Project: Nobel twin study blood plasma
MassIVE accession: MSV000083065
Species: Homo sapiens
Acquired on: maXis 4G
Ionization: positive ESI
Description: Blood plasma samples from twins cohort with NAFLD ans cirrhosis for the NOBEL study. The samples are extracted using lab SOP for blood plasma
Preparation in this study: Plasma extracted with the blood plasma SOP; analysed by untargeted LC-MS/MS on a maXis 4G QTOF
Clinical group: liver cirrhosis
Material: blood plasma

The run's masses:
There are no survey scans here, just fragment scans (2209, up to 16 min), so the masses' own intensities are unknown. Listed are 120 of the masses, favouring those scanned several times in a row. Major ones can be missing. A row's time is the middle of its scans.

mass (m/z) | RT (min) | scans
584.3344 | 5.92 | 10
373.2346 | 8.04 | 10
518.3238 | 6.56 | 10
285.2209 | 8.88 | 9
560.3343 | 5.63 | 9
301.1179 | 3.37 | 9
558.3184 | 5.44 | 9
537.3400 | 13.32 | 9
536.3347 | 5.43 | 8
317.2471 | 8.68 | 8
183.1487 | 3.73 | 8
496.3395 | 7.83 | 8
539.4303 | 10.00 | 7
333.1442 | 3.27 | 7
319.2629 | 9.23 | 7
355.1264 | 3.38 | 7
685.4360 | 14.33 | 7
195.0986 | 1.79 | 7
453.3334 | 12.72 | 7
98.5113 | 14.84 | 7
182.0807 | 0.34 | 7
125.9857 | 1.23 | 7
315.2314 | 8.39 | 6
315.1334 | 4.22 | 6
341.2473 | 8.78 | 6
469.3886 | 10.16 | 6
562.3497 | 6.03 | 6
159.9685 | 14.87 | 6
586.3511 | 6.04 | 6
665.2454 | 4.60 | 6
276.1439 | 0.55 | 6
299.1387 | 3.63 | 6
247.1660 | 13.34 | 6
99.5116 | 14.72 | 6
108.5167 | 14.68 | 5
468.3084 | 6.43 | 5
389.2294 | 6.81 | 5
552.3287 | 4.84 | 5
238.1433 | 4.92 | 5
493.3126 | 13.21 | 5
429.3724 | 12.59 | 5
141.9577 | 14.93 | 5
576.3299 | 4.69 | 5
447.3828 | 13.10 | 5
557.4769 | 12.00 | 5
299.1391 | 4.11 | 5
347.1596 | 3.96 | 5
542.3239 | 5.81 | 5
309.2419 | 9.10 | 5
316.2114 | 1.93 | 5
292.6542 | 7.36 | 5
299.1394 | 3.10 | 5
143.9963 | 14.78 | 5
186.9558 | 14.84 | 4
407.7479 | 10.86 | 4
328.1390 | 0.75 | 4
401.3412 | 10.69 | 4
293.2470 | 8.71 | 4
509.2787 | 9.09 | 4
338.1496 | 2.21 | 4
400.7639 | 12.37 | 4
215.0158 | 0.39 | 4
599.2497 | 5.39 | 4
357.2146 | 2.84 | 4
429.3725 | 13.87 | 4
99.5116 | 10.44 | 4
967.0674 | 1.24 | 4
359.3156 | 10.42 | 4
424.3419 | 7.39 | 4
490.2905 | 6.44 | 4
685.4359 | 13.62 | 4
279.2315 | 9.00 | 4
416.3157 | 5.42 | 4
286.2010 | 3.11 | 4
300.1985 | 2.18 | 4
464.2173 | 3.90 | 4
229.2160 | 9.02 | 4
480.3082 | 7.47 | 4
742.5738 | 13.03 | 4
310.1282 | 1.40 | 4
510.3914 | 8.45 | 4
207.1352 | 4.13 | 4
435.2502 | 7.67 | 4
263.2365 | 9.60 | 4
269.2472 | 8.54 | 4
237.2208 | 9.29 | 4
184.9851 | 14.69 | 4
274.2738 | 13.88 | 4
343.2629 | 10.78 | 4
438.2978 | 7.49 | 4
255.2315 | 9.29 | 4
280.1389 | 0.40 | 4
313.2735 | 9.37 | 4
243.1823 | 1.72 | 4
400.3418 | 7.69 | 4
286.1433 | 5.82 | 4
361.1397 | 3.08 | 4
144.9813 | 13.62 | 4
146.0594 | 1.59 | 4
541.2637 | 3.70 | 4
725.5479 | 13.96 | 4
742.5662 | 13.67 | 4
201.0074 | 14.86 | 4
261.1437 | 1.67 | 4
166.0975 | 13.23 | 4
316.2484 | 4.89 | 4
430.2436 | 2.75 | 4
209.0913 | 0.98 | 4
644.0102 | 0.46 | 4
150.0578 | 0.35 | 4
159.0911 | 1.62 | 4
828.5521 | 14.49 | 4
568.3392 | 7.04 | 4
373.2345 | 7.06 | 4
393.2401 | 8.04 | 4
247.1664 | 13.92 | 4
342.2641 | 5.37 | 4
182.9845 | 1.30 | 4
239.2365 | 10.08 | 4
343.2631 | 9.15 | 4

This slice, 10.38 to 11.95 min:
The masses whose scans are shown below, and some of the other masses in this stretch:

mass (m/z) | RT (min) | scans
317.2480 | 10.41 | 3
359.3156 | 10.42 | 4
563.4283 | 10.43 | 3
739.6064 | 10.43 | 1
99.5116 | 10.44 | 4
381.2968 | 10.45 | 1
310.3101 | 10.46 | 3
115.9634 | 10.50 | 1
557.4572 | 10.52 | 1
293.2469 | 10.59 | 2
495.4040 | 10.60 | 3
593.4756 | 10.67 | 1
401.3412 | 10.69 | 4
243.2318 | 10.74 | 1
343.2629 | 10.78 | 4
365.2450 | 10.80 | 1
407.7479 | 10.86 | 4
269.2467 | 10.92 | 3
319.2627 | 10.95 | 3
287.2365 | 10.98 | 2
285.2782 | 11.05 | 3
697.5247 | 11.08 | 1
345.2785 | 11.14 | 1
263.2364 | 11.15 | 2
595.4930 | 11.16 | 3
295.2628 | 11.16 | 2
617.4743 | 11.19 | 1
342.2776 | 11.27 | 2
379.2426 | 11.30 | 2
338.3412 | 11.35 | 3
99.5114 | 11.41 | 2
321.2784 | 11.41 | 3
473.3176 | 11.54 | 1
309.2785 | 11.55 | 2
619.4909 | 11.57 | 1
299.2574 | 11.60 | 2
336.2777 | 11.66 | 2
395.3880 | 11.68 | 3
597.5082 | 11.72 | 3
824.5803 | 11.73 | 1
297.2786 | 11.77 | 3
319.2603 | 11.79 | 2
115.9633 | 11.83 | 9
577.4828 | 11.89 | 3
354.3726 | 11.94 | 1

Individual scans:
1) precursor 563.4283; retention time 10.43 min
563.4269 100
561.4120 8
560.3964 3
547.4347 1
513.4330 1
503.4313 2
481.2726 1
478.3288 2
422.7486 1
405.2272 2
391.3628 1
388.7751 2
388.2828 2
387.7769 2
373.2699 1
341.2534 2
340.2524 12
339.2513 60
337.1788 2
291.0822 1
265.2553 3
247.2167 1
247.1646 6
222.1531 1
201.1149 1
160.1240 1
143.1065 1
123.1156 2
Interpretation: Tentative composition C32H60NaO6+. This ion alone may not settle the call.
Annotated peaks: 563.4269 precursor; 339.2513 C20H35O4+; 247.1646 C14H24NaO2+

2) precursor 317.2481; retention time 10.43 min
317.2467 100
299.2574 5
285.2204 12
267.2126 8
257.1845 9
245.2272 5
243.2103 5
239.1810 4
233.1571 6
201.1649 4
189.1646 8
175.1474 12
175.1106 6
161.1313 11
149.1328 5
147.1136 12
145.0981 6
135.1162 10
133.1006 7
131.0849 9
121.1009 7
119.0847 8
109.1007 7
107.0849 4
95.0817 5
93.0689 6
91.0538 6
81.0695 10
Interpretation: Tentative composition C21H33O2+.
Annotated peaks: 317.2467 precursor; 285.2204 C20H29O+ (loss of CH4O); 243.2103 C18H27+ (loss of C3H6O2); 175.1474 C13H19+; 175.1106 C12H15O+; 161.1313 C12H17+; 149.1328 C11H17+; 135.1162 C10H15+; 133.1006 C10H13+; 131.0849 C10H11+; 121.1009 C9H13+; 119.0847 C9H11+; 109.1007 C8H13+; 107.0849 C8H11+; 93.0689 C7H9+; 91.0538 C7H7+; 81.0695 C6H9+

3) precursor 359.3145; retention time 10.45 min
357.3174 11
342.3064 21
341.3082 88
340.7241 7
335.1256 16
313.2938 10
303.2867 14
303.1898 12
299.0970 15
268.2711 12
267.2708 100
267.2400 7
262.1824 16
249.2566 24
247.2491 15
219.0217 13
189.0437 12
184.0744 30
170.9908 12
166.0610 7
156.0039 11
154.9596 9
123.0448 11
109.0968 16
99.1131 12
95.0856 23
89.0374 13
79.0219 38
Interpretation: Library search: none. No formula scored well. By mass alone: 95.0856 C7H11+, 89.0374 C7H5+.

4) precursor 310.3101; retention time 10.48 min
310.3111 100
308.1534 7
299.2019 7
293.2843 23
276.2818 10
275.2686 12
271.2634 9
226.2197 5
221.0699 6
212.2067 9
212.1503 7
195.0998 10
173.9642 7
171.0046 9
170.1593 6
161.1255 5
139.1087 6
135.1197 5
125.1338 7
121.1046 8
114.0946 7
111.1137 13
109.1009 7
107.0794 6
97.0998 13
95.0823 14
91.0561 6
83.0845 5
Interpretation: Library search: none. No formula scored well. By mass alone: 109.1009 C8H13+, 83.0845 C6H11+.

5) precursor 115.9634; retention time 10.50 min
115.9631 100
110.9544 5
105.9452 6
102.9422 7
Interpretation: Reads as inorganic or metal-containing ion. This scan alone may not settle the call.

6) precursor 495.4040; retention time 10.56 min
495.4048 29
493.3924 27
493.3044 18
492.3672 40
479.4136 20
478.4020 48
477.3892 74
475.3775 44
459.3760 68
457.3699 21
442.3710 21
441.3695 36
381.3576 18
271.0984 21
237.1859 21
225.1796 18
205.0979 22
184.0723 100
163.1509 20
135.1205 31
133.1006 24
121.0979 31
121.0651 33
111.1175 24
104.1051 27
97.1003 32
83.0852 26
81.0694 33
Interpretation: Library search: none. No formula scored well. Mass differences fit 3 H2O to 441.3695. By mass alone: 133.1006 C10H13+, 121.0651 C8H9O+, 97.1003 C7H13+, 83.0852 C6H11+, 81.0694 C6H9+.

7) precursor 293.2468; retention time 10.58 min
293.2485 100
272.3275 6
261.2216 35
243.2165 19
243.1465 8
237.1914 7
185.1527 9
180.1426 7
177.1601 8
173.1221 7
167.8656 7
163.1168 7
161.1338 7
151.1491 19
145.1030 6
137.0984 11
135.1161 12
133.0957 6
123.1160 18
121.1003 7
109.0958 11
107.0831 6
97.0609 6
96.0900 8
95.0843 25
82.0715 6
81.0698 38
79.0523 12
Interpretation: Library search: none. No formula scored well. By mass alone: 135.1161 C10H15+, 123.1160 C9H15+, 121.1003 C9H13+, 81.0698 C6H9+.

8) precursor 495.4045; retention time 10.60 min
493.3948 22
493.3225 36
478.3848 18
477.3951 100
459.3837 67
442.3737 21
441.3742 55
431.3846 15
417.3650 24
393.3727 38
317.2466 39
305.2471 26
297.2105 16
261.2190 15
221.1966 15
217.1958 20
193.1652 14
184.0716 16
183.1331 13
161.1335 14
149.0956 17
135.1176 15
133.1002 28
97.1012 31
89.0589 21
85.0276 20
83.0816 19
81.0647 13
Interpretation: Tentative composition C30H55O5+.

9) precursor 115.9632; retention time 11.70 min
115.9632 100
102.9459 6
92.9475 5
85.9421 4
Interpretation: Reads as inorganic or metal-containing ion. This scan alone may not settle the call.

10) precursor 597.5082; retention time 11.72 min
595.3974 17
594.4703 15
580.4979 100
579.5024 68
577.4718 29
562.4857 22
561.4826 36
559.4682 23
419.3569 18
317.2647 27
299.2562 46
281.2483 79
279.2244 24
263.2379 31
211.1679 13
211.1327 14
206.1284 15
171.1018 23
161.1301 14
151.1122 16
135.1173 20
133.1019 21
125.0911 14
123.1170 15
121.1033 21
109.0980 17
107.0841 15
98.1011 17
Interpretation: Tentative composition C36H69O6+.

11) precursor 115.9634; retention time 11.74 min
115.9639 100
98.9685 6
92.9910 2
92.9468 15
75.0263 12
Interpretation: Reads as inorganic or metal-containing ion. This scan alone may not settle the call.

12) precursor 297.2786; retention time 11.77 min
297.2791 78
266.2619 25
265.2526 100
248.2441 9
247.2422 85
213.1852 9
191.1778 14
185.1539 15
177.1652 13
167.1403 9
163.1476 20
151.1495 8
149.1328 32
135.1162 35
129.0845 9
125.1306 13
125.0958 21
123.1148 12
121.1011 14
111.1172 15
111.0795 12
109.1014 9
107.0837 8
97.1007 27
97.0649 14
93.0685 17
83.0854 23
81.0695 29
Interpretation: Ion C19H37O2+, likely [M+H]+ of C19H36O2; structure open. Likely class: Fatty Acyls.
Annotated peaks: 297.2791 precursor; 265.2526 C18H33O+ (loss of CH4O); 247.2422 C18H31+; 163.1476 C12H19+; 149.1328 C11H17+; 135.1162 C10H15+; 125.0958 C8H13O+; 121.1011 C9H13+; 111.1172 C8H15+; 111.0795 C7H11O+; 109.1014 C8H13+; 97.1007 C7H13+; 97.0649 C6H9O+; 93.0685 C7H9+; 83.0854 C6H11+; 81.0695 C6H9+

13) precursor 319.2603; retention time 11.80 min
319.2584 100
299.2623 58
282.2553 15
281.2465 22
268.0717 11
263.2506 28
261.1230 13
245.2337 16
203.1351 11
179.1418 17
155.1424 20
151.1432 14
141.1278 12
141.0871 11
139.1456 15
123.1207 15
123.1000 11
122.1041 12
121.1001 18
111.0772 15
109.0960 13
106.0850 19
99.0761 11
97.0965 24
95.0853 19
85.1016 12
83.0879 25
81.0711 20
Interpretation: Comes out with scan 12, and the two masses fit one molecule, C19H36O2, as [M+H]+ there and [M+Na]+ here. The ion is then C19H36NaO2+.

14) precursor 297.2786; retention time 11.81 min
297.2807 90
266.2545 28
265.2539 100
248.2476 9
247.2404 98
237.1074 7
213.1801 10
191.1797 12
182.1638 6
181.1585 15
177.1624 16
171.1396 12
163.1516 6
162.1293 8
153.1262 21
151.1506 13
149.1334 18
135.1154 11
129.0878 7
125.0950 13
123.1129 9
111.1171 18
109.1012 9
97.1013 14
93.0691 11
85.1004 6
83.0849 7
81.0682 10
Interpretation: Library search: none. No formula scored well. By mass alone: 111.1171 C8H15+, 109.1012 C8H13+, 97.1013 C7H13+, 93.0691 C7H9+, 85.1004 C6H13+, 83.0849 C6H11+.

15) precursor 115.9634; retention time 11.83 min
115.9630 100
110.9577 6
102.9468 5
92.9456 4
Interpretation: Reads as inorganic or metal-containing ion. This scan alone may not settle the call.

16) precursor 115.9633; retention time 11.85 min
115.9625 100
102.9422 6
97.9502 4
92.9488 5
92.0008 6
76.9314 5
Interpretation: Reads as inorganic or metal-containing ion.

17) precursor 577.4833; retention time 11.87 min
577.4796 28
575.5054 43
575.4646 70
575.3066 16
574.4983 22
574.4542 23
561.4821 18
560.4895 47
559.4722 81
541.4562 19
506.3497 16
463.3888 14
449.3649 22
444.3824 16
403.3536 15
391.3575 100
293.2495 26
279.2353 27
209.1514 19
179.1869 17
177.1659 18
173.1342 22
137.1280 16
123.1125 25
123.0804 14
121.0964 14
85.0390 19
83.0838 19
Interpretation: Tentative composition C36H65O5+.

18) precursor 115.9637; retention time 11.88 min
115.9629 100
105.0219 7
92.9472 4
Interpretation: Reads as inorganic or metal-containing ion. This scan alone may not settle the call.

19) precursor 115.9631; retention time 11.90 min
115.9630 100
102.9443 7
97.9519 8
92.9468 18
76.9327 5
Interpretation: Reads as inorganic or metal-containing ion.

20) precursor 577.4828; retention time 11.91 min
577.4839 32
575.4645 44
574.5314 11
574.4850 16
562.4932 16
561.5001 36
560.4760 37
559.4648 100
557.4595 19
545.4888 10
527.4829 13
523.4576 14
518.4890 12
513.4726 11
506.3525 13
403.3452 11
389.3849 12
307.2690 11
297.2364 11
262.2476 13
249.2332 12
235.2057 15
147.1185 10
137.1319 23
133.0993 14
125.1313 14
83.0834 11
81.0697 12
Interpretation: Tentative composition C36H65O5+.

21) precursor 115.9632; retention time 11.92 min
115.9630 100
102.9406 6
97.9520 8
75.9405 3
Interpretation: Reads as inorganic or metal-containing ion. This scan alone may not settle the call.

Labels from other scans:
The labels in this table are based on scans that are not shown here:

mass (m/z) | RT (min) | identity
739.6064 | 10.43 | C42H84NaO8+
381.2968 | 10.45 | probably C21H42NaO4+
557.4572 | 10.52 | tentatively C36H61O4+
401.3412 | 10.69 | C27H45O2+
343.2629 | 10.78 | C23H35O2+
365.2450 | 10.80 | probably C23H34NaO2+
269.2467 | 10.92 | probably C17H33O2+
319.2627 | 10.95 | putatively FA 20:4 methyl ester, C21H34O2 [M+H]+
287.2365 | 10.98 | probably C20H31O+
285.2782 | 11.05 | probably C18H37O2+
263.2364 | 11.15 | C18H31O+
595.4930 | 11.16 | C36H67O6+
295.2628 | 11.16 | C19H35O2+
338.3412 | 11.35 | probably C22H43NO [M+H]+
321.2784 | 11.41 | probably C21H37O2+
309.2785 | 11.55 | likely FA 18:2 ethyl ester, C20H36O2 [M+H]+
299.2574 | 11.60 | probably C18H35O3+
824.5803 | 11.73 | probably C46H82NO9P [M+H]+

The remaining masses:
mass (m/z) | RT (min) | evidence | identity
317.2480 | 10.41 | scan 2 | tentatively C21H33O2+
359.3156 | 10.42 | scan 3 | no label
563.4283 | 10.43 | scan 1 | tentatively C32H60NaO6+
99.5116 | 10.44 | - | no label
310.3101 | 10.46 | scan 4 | no label
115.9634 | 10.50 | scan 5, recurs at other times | probably an inorganic or metal-containing ion (perhaps background, or a peak's tail)
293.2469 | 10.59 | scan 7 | no label
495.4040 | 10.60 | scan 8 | tentatively C30H55O5+
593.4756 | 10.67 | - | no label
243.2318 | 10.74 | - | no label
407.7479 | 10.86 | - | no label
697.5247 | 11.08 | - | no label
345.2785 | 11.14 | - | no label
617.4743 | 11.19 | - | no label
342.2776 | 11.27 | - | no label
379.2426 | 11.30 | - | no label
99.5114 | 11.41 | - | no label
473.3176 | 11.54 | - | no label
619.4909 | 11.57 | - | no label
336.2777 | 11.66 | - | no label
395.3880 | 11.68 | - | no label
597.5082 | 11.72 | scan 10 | tentatively C36H69O6+
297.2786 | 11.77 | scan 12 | probably C19H36O2 [M+H]+
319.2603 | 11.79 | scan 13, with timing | probably [M+Na]+ of the molecule that gives 297.2786 (C19H36O2)
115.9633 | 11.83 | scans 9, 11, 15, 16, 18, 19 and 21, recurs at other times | probably an inorganic or metal-containing ion (perhaps background, or a peak's tail)
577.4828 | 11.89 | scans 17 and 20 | tentatively C36H65O5+
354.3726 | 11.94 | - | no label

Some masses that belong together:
- At 11.77 min, 2 masses probably come from one molecule, C19H36O2: 297.2786 [M+H]+ and 319.2603 [M+Na]+.